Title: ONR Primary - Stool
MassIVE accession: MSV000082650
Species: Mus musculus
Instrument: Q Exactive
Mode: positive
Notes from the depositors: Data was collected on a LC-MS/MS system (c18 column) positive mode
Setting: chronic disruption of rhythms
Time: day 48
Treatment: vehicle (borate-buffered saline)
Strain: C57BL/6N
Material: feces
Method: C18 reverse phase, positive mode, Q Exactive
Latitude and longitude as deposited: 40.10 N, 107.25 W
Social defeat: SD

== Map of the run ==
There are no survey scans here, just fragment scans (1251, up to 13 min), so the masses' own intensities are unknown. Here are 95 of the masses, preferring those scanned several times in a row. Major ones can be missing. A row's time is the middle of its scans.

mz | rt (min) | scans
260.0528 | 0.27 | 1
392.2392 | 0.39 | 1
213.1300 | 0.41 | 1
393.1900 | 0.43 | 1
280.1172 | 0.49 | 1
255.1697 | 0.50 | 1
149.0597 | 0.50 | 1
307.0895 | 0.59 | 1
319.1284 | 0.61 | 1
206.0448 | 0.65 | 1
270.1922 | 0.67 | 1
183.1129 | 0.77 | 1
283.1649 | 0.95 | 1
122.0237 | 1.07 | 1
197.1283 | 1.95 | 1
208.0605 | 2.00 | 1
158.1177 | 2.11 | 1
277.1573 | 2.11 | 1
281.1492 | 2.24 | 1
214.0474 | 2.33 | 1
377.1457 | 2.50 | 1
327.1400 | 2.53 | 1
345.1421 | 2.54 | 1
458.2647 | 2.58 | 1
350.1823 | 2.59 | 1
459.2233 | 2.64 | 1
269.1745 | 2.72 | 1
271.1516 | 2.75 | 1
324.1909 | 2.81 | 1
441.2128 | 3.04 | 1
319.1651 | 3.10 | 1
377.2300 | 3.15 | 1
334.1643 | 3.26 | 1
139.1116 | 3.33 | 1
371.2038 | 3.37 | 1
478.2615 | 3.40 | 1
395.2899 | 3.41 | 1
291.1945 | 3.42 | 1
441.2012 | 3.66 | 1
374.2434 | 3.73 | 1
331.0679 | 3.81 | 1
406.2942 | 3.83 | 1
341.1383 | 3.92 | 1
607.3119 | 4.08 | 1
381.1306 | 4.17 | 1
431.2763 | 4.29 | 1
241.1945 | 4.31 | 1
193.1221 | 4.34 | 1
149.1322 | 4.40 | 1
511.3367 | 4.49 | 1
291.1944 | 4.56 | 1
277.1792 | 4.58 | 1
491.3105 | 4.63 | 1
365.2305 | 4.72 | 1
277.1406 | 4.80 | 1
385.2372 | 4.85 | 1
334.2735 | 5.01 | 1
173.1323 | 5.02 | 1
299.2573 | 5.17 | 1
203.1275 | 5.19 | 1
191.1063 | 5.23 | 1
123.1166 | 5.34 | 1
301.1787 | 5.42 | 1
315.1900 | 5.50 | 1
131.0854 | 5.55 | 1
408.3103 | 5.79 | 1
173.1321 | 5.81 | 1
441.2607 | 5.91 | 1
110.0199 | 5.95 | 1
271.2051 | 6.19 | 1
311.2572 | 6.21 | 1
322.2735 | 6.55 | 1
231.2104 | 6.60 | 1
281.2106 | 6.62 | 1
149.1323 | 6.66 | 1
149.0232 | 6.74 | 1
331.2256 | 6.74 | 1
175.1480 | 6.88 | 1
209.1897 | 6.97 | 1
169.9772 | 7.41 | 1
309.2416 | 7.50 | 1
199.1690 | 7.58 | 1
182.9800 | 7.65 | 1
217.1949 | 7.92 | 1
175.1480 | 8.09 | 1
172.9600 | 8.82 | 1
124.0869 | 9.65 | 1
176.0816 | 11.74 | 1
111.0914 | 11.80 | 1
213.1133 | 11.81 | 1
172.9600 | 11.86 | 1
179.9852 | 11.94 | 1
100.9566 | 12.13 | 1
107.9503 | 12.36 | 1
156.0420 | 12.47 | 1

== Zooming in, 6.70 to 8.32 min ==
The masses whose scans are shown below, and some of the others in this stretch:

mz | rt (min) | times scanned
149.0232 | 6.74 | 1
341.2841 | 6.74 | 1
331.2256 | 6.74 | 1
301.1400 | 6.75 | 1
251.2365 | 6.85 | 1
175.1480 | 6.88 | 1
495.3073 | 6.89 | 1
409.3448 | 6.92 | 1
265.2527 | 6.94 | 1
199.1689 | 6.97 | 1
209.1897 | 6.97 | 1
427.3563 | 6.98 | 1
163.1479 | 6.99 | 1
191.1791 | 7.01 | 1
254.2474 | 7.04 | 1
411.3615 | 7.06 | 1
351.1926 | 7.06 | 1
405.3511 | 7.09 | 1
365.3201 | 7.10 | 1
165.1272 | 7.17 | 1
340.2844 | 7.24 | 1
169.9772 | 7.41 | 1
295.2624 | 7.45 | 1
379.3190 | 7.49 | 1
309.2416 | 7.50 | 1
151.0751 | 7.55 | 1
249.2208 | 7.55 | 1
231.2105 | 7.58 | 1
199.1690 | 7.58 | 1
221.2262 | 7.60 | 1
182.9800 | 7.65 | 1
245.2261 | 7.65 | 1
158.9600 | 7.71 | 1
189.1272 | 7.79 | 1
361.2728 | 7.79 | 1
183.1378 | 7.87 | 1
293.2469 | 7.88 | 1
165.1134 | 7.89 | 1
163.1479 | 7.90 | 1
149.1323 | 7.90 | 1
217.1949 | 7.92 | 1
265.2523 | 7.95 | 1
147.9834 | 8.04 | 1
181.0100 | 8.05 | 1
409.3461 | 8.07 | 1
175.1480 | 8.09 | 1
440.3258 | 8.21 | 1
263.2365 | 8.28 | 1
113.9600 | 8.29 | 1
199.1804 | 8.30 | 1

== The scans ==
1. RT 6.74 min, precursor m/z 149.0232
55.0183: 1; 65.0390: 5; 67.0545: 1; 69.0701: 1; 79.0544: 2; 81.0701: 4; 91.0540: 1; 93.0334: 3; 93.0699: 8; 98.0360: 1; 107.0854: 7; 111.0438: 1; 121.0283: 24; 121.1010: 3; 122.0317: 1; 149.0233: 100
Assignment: Composition C8H5O3+; not identified further. Estimated probability 1.00.
Peak formulas, by exact mass: 149.0233 = C8H5O3+ (precursor); 121.0283 = C7H5O2+ (loss of CO); 93.0334 = C6H5O+ (loss of C2O2); 65.0390 = C5H5+ (loss of C3O3)

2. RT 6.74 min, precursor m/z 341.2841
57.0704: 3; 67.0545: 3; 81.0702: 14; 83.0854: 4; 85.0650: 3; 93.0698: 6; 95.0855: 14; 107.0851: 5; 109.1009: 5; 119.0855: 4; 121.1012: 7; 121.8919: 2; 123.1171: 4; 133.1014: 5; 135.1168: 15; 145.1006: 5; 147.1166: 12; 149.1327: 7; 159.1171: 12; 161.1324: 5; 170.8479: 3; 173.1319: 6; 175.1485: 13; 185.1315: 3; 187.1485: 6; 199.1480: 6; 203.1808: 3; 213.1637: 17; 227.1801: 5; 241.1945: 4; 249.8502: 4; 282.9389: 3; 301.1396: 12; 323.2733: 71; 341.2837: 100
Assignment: Composition C24H37O+; not identified further. Estimated probability 1.00. Class: Steroids and steroid derivatives.
Peak formulas, by exact mass: 341.2837 = C24H37O+ (precursor); 323.2733 = C24H35+ (loss of H2O); 241.1945 = C18H25+ (loss of C6H12O); 227.1801 = C17H23+ (loss of C7H14O); 213.1637 = C16H21+ (loss of C8H16O); 199.1480 = C15H19+ (loss of C9H18O); 187.1485 = C14H19+ (loss of C10H18O); 185.1315 = C14H17+ (loss of C10H20O); 175.1485 = C13H19+ (loss of C11H18O); 173.1319 = C13H17+ (loss of C11H20O); 161.1324 = C12H17+ (loss of C12H20O); 159.1171 = C12H15+ (loss of C12H22O); 149.1327 = C11H17+ (loss of C13H20O); 147.1166 = C11H15+ (loss of C13H22O); 145.1006 = C11H13+ (loss of C13H24O); 135.1168 = C10H15+; 133.1014 = C10H13+; 123.1171 = C9H15+; 121.1012 = C9H13+; 119.0855 = C9H11+; 109.1009 = C8H13+; 107.0851 = C8H11+; 95.0855 = C7H11+; 93.0698 = C7H9+; 83.0854 = C6H11+; 81.0702 = C6H9+

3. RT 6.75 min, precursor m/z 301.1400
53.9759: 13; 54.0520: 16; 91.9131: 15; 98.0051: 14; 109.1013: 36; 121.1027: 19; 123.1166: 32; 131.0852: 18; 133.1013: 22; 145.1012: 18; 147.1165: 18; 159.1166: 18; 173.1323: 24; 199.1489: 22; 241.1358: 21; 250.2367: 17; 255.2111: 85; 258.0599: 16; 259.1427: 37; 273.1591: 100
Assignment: Best ion formula, uncertain: C16H22NaO4+. This spectrum alone may not be enough to confirm it.

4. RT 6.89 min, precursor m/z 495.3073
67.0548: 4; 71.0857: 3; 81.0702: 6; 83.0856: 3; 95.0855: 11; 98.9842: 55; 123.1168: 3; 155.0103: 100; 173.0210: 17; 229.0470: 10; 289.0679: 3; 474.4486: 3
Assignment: C24H48O8P+; most likely C24H47O8P as [M+H]+. No structure assigned. Estimated probability 0.99. Class: Glycerophospholipids.
Peak formulas, by exact mass: 229.0470 = C6H14O7P+; 173.0210 = C3H10O6P+; 155.0103 = C3H8O5P+; 98.9842 = H4O4P+; 95.0855 = C7H11+; 81.0702 = C6H9+

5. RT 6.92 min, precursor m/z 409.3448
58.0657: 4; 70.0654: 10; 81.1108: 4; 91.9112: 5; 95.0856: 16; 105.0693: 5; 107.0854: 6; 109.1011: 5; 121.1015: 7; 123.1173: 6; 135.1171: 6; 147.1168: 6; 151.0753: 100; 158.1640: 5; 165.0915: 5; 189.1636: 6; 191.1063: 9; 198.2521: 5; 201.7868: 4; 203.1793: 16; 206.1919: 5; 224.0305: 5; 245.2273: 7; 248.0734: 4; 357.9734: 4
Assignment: Best ion formula, uncertain: C29H45O+. This scan alone may not settle the call. Some main peaks are unassigned, so the spectrum may be mixed.

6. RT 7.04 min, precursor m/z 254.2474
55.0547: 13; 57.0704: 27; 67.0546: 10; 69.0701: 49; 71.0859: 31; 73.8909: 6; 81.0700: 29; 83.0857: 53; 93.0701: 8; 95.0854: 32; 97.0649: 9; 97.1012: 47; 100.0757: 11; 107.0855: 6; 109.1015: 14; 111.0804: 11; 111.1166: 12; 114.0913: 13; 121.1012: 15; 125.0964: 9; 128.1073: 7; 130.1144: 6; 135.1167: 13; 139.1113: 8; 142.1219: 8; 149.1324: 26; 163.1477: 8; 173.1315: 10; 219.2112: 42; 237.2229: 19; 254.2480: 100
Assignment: C16H32NO+; most likely C16H31NO as [M+H]+. No structure assigned. Estimated probability 0.74. Class: Fatty Acyls.
Peak formulas, by exact mass: 254.2480 = C16H32NO+ (precursor); 219.2112 = C16H27+ (loss of H2O + NH3); 142.1219 = C8H16NO+ (loss of C8H16); 139.1113 = C9H15O+ (loss of C7H17N); 135.1167 = C10H15+; 128.1073 = C7H14NO+ (loss of C9H18); 125.0964 = C8H13O+ (loss of C8H19N); 121.1012 = C9H13+; 114.0913 = C6H12NO+ (loss of C10H20); 111.1166 = C8H15+ (loss of C8H17NO); 111.0804 = C7H11O+ (loss of C9H21N); 109.1015 = C8H13+ (loss of C8H19NO); 107.0855 = C8H11+; 100.0757 = C5H10NO+ (loss of C11H22); 97.1012 = C7H13+ (loss of C9H19NO); 97.0649 = C6H9O+ (loss of C10H23N); 95.0854 = C7H11+ (loss of C9H21NO); 93.0701 = C7H9+; 83.0857 = C6H11+ (loss of C10H21NO); 81.0700 = C6H9+ (loss of C10H23NO); 71.0859 = C5H11+ (loss of C11H21NO); 69.0701 = C5H9+ (loss of C11H23NO); 67.0546 = C5H7+ (loss of C11H25NO); 57.0704 = C4H9+ (loss of C12H23NO); 55.0547 = C4H7+ (loss of C12H25NO)

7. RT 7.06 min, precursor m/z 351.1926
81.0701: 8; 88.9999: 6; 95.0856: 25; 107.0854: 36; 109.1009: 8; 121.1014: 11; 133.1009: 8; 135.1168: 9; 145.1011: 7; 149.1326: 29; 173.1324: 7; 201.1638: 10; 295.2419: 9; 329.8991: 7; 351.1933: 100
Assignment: C21H28NaO3+; most likely C21H28O3 as [M+Na]+. No structure assigned. Estimated probability 0.89. Class: Prenol lipids. Another ion of the same compound would help confirm this.
Peak formulas, by exact mass: 351.1933 = C21H28NaO3+ (precursor); 201.1638 = C15H21+ (loss of C6H7NaO3); 173.1324 = C13H17+ (loss of C8H11NaO3); 149.1326 = C11H17+; 145.1011 = C11H13+; 135.1168 = C10H15+; 133.1009 = C10H13+; 121.1014 = C9H13+; 109.1009 = C8H13+; 107.0854 = C8H11+; 95.0856 = C7H11+; 88.9999 = C4H2NaO+; 81.0701 = C6H9+

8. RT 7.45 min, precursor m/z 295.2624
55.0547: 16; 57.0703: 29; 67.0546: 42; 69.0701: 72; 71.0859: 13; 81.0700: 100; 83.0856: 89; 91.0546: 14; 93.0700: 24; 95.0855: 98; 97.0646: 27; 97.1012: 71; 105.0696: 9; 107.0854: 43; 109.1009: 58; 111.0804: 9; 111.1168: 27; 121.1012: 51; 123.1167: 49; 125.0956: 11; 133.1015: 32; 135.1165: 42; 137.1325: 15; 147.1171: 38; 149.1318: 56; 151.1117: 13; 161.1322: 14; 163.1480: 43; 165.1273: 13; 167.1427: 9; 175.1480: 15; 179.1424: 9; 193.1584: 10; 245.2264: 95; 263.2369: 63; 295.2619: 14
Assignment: Tentatively the lipid FA 18:1;O methyl ester (C19H36O3, [M+H-H2O]+). Estimated probability 0.66.
Peak formulas, by exact mass: 295.2619 = C19H35O2+ (precursor); 263.2369 = C18H31O+ (loss of CH4O); 245.2264 = C18H29+; 193.1584 = C13H21O+ (loss of C6H14O); 179.1424 = C12H19O+ (loss of C7H16O); 167.1427 = C11H19O+ (loss of C8H16O); 165.1273 = C11H17O+ (loss of C8H18O); 163.1480 = C12H19+ (loss of C7H16O2); 161.1322 = C12H17+; 151.1117 = C10H15O+ (loss of C9H20O); 149.1318 = C11H17+ (loss of C8H18O2); 147.1171 = C11H15+; 137.1325 = C10H17+ (loss of C9H18O2); 135.1165 = C10H15+ (loss of C9H20O2); 133.1015 = C10H13+; 125.0956 = C8H13O+ (loss of C11H22O); 123.1167 = C9H15+ (loss of C10H20O2); 121.1012 = C9H13+ (loss of C10H22O2); 111.1168 = C8H15+ (loss of C11H20O2); 111.0804 = C7H11O+ (loss of C12H24O); 109.1009 = C8H13+ (loss of C11H22O2); 107.0854 = C8H11+ (loss of C11H24O2); 105.0696 = C8H9+; 97.1012 = C7H13+ (loss of C12H22O2); 97.0646 = C6H9O+ (loss of C13H26O); 95.0855 = C7H11+; 93.0700 = C7H9+; 91.0546 = C7H7+; 83.0856 = C6H11+; 81.0700 = C6H9+; 71.0859 = C5H11+; 69.0701 = C5H9+; 67.0546 = C5H7+; 57.0703 = C4H9+; 55.0547 = C4H7+

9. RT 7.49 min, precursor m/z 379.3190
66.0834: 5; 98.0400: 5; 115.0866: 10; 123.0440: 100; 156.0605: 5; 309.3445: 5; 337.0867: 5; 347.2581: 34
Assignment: C24H43O3+; most likely C24H42O3 as [M+H]+. No structure assigned. This scan alone may not settle the call. Estimated probability 0.88.
Peak formulas, by exact mass: 123.0440 = C7H7O2+

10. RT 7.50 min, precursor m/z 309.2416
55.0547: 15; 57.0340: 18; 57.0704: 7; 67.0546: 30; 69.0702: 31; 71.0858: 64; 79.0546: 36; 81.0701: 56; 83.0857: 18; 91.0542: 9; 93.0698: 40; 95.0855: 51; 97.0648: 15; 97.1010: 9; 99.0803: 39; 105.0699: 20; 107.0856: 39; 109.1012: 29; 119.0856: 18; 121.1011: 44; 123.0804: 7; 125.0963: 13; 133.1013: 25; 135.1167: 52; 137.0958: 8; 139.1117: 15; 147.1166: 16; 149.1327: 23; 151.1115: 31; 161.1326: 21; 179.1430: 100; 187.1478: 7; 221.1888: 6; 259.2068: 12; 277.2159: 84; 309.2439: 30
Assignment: Tentatively the lipid FA 18:3;O methyl ester (C19H32O3, [M+H]+). Estimated probability 0.64.
Peak formulas, by exact mass: 309.2439 = C19H33O3+ (precursor); 277.2159 = C18H29O2+ (loss of CH4O); 259.2068 = C18H27O+; 179.1430 = C12H19O+ (loss of C7H14O2); 161.1326 = C12H17+ (loss of C7H16O3); 151.1115 = C10H15O+ (loss of C9H18O2); 149.1327 = C11H17+ (loss of C8H16O3); 147.1166 = C11H15+ (loss of C8H18O3); 139.1117 = C9H15O+ (loss of C10H18O2); 137.0958 = C9H13O+ (loss of C10H20O2); 135.1167 = C10H15+ (loss of C9H18O3); 133.1013 = C10H13+ (loss of C9H20O3); 125.0963 = C8H13O+ (loss of C11H20O2); 123.0804 = C8H11O+ (loss of C11H22O2); 121.1011 = C9H13+ (loss of C10H20O3); 119.0856 = C9H11+ (loss of C10H22O3); 109.1012 = C8H13+; 107.0856 = C8H11+; 105.0699 = C8H9+; 99.0803 = C6H11O+; 97.1010 = C7H13+; 97.0648 = C6H9O+; 95.0855 = C7H11+; 93.0698 = C7H9+; 91.0542 = C7H7+; 83.0857 = C6H11+; 81.0701 = C6H9+; 79.0546 = C6H7+; 71.0858 = C5H11+; 69.0702 = C5H9+; 67.0546 = C5H7+; 57.0704 = C4H9+; 57.0340 = C3H5O+; 55.0547 = C4H7+

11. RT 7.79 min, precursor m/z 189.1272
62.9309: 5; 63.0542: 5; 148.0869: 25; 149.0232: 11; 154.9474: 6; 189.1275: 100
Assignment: Composition C13H17O+; not identified further. This scan alone may not settle the call.

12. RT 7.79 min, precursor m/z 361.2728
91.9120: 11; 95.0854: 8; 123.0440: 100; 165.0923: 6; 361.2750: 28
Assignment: Best ion formula, uncertain: C23H37O3+. Estimated probability 0.88.
Peak formulas, by exact mass: 361.2750 = C23H37O3+ (precursor); 123.0440 = C7H7O2+; 95.0854 = C7H11+

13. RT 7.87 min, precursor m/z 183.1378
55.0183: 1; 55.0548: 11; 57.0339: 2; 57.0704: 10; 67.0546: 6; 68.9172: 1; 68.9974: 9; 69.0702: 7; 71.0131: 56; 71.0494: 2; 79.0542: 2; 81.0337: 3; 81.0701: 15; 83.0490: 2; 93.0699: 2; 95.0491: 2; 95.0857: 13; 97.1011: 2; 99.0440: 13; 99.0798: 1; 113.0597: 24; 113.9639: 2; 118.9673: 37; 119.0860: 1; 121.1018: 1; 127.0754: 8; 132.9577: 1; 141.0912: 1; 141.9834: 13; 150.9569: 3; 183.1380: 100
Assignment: C11H19O2+; most likely C11H18O2 as [M+H]+. No structure assigned. Estimated probability 0.88.
Peak formulas, by exact mass: 183.1380 = C11H19O2+ (precursor); 127.0754 = C7H11O2+ (loss of C4H8); 113.0597 = C6H9O2+ (loss of C5H10); 99.0440 = C5H7O2+ (loss of C6H12); 95.0857 = C7H11+ (loss of C4H8O2); 95.0491 = C6H7O+ (loss of C5H12O); 83.0490 = C5H7O+ (loss of C6H12O); 81.0701 = C6H9+ (loss of C5H10O2); 81.0337 = C5H5O+ (loss of C6H14O); 79.0542 = C6H7+ (loss of C5H12O2); 71.0494 = C4H7O+ (loss of C7H12O); 71.0131 = C3H3O2+ (loss of C8H16); 69.0702 = C5H9+ (loss of C6H10O2); 68.9974 = C3HO2+ (loss of C8H18); 67.0546 = C5H7+ (loss of C6H12O2); 57.0704 = C4H9+ (loss of C7H10O2); 57.0339 = C3H5O+ (loss of C8H14O); 55.0548 = C4H7+ (loss of C7H12O2)

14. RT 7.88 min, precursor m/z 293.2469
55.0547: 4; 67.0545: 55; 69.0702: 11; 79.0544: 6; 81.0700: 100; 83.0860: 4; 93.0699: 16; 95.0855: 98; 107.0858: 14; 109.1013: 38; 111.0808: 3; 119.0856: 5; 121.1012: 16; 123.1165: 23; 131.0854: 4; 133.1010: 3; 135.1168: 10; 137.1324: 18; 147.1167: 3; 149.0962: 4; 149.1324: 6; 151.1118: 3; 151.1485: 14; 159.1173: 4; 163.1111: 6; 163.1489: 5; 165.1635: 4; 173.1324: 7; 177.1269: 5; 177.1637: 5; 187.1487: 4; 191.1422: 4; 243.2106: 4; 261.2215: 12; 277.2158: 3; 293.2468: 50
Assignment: Tentatively the lipid FA 18:3 methyl ester (C19H32O2, [M+H]+). Estimated probability 0.84.
Peak formulas, by exact mass: 293.2468 = C19H33O2+ (precursor); 261.2215 = C18H29O+ (loss of CH4O); 177.1637 = C13H21+ (loss of C6H12O2); 177.1269 = C12H17O+ (loss of C7H16O); 163.1489 = C12H19+ (loss of C7H14O2); 163.1111 = C11H15O+ (loss of C8H18O); 151.1485 = C11H19+ (loss of C8H14O2); 149.1324 = C11H17+ (loss of C8H16O2); 149.0962 = C10H13O+ (loss of C9H20O); 137.1324 = C10H17+ (loss of C9H16O2); 135.1168 = C10H15+ (loss of C9H18O2); 131.0854 = C10H11+; 123.1165 = C9H15+ (loss of C10H18O2); 121.1012 = C9H13+ (loss of C10H20O2); 119.0856 = C9H11+ (loss of C10H22O2); 109.1013 = C8H13+ (loss of C11H20O2); 107.0858 = C8H11+ (loss of C11H22O2); 95.0855 = C7H11+ (loss of C12H22O2); 93.0699 = C7H9+; 83.0860 = C6H11+; 81.0700 = C6H9+; 79.0544 = C6H7+; 69.0702 = C5H9+; 67.0545 = C5H7+; 55.0547 = C4H7+

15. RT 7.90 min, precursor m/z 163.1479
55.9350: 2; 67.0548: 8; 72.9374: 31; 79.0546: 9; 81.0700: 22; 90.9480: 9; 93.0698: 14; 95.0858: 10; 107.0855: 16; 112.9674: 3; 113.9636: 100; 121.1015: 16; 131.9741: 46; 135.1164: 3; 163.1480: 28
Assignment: Composition C12H19+; not identified further. This scan alone may not settle the call. Some main peaks are unassigned, so the spectrum may be mixed.

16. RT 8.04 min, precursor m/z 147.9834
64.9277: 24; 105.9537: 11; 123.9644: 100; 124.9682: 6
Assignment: Likely inorganic or metal-containing ion. Estimated probability 0.80.

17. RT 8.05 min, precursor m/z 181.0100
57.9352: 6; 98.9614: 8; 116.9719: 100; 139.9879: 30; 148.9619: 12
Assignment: Likely inorganic or metal-containing ion. Estimated probability 0.80.

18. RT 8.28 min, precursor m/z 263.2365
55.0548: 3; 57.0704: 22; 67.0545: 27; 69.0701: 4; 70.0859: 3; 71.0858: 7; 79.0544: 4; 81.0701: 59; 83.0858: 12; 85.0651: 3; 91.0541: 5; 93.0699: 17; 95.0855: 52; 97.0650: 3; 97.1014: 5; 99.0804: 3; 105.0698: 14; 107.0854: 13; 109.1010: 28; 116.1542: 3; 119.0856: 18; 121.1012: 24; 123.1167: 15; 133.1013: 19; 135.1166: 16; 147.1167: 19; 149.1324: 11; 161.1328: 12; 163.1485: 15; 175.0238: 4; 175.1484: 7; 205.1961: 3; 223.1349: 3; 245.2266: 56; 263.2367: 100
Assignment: Composition C18H31O+; not identified further. Estimated probability 1.00.
Peak formulas, by exact mass: 263.2367 = C18H31O+ (precursor); 245.2266 = C18H29+ (loss of H2O); 175.1484 = C13H19+ (loss of C5H12O); 163.1485 = C12H19+ (loss of C6H12O); 161.1328 = C12H17+ (loss of C6H14O); 149.1324 = C11H17+ (loss of C7H14O); 147.1167 = C11H15+ (loss of C7H16O); 135.1166 = C10H15+ (loss of C8H16O); 133.1013 = C10H13+ (loss of C8H18O); 123.1167 = C9H15+ (loss of C9H16O); 121.1012 = C9H13+ (loss of C9H18O); 119.0856 = C9H11+ (loss of C9H20O); 109.1010 = C8H13+ (loss of C10H18O); 107.0854 = C8H11+ (loss of C10H20O); 105.0698 = C8H9+ (loss of C10H22O); 99.0804 = C6H11O+ (loss of C12H20); 97.1014 = C7H13+ (loss of C11H18O); 97.0650 = C6H9O+ (loss of C12H22); 95.0855 = C7H11+ (loss of C11H20O); 93.0699 = C7H9+ (loss of C11H22O); 91.0541 = C7H7+ (loss of C11H24O); 85.0651 = C5H9O+ (loss of C13H22); 83.0858 = C6H11+ (loss of C12H20O); 81.0701 = C6H9+ (loss of C12H22O); 79.0544 = C6H7+ (loss of C12H24O); 71.0858 = C5H11+ (loss of C13H20O); 69.0701 = C5H9+ (loss of C13H22O); 67.0545 = C5H7+ (loss of C13H24O); 57.0704 = C4H9+; 55.0548 = C4H7+

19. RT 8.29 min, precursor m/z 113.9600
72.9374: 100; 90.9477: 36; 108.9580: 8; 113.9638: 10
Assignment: Likely inorganic or metal-containing ion. Estimated probability 0.80.

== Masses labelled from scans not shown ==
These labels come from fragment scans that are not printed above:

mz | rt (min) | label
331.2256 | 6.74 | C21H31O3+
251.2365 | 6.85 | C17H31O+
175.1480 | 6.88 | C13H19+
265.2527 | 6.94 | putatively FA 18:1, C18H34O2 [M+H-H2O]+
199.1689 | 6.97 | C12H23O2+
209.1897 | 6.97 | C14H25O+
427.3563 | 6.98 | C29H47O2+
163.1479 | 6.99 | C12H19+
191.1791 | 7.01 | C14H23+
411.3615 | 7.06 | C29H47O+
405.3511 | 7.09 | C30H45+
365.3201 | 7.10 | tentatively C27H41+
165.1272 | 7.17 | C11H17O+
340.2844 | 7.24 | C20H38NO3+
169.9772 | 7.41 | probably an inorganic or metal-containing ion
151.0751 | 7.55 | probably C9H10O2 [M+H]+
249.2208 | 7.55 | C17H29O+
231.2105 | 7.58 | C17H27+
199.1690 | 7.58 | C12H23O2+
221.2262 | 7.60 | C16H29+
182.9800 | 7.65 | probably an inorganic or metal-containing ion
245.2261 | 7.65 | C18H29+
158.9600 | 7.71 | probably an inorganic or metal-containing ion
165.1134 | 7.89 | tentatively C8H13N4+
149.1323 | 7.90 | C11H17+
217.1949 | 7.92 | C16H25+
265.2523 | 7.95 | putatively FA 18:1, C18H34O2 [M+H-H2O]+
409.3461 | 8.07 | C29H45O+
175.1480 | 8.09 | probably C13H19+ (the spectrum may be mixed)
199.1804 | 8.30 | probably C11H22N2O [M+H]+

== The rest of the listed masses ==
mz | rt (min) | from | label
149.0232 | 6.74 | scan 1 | C8H5O3+
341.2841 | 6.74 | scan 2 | C24H37O+
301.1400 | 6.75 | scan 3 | tentatively C16H22NaO4+
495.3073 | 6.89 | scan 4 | probably C24H47O8P [M+H]+
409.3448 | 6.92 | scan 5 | tentatively C29H45O+ (the spectrum may be mixed)
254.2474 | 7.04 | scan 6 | probably C16H31NO [M+H]+
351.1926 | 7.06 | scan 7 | probably C21H28O3 [M+Na]+
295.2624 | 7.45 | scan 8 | tentatively FA 18:1;O methyl ester, C19H36O3 [M+H-H2O]+
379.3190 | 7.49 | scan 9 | probably C24H42O3 [M+H]+
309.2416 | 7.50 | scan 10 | tentatively FA 18:3;O methyl ester, C19H32O3 [M+H]+
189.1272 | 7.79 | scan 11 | probably C13H17O+
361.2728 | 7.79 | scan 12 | tentatively C23H37O3+
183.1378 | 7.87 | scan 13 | probably C11H18O2 [M+H]+
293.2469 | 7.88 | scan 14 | tentatively FA 18:3 methyl ester, C19H32O2 [M+H]+
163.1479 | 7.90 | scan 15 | probably C12H19+ (the spectrum may be mixed)
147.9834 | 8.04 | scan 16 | probably an inorganic or metal-containing ion
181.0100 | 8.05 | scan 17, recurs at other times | probably an inorganic or metal-containing ion (perhaps background, or a peak's tail)
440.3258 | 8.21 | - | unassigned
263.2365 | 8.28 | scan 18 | C18H31O+
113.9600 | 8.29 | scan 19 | probably an inorganic or metal-containing ion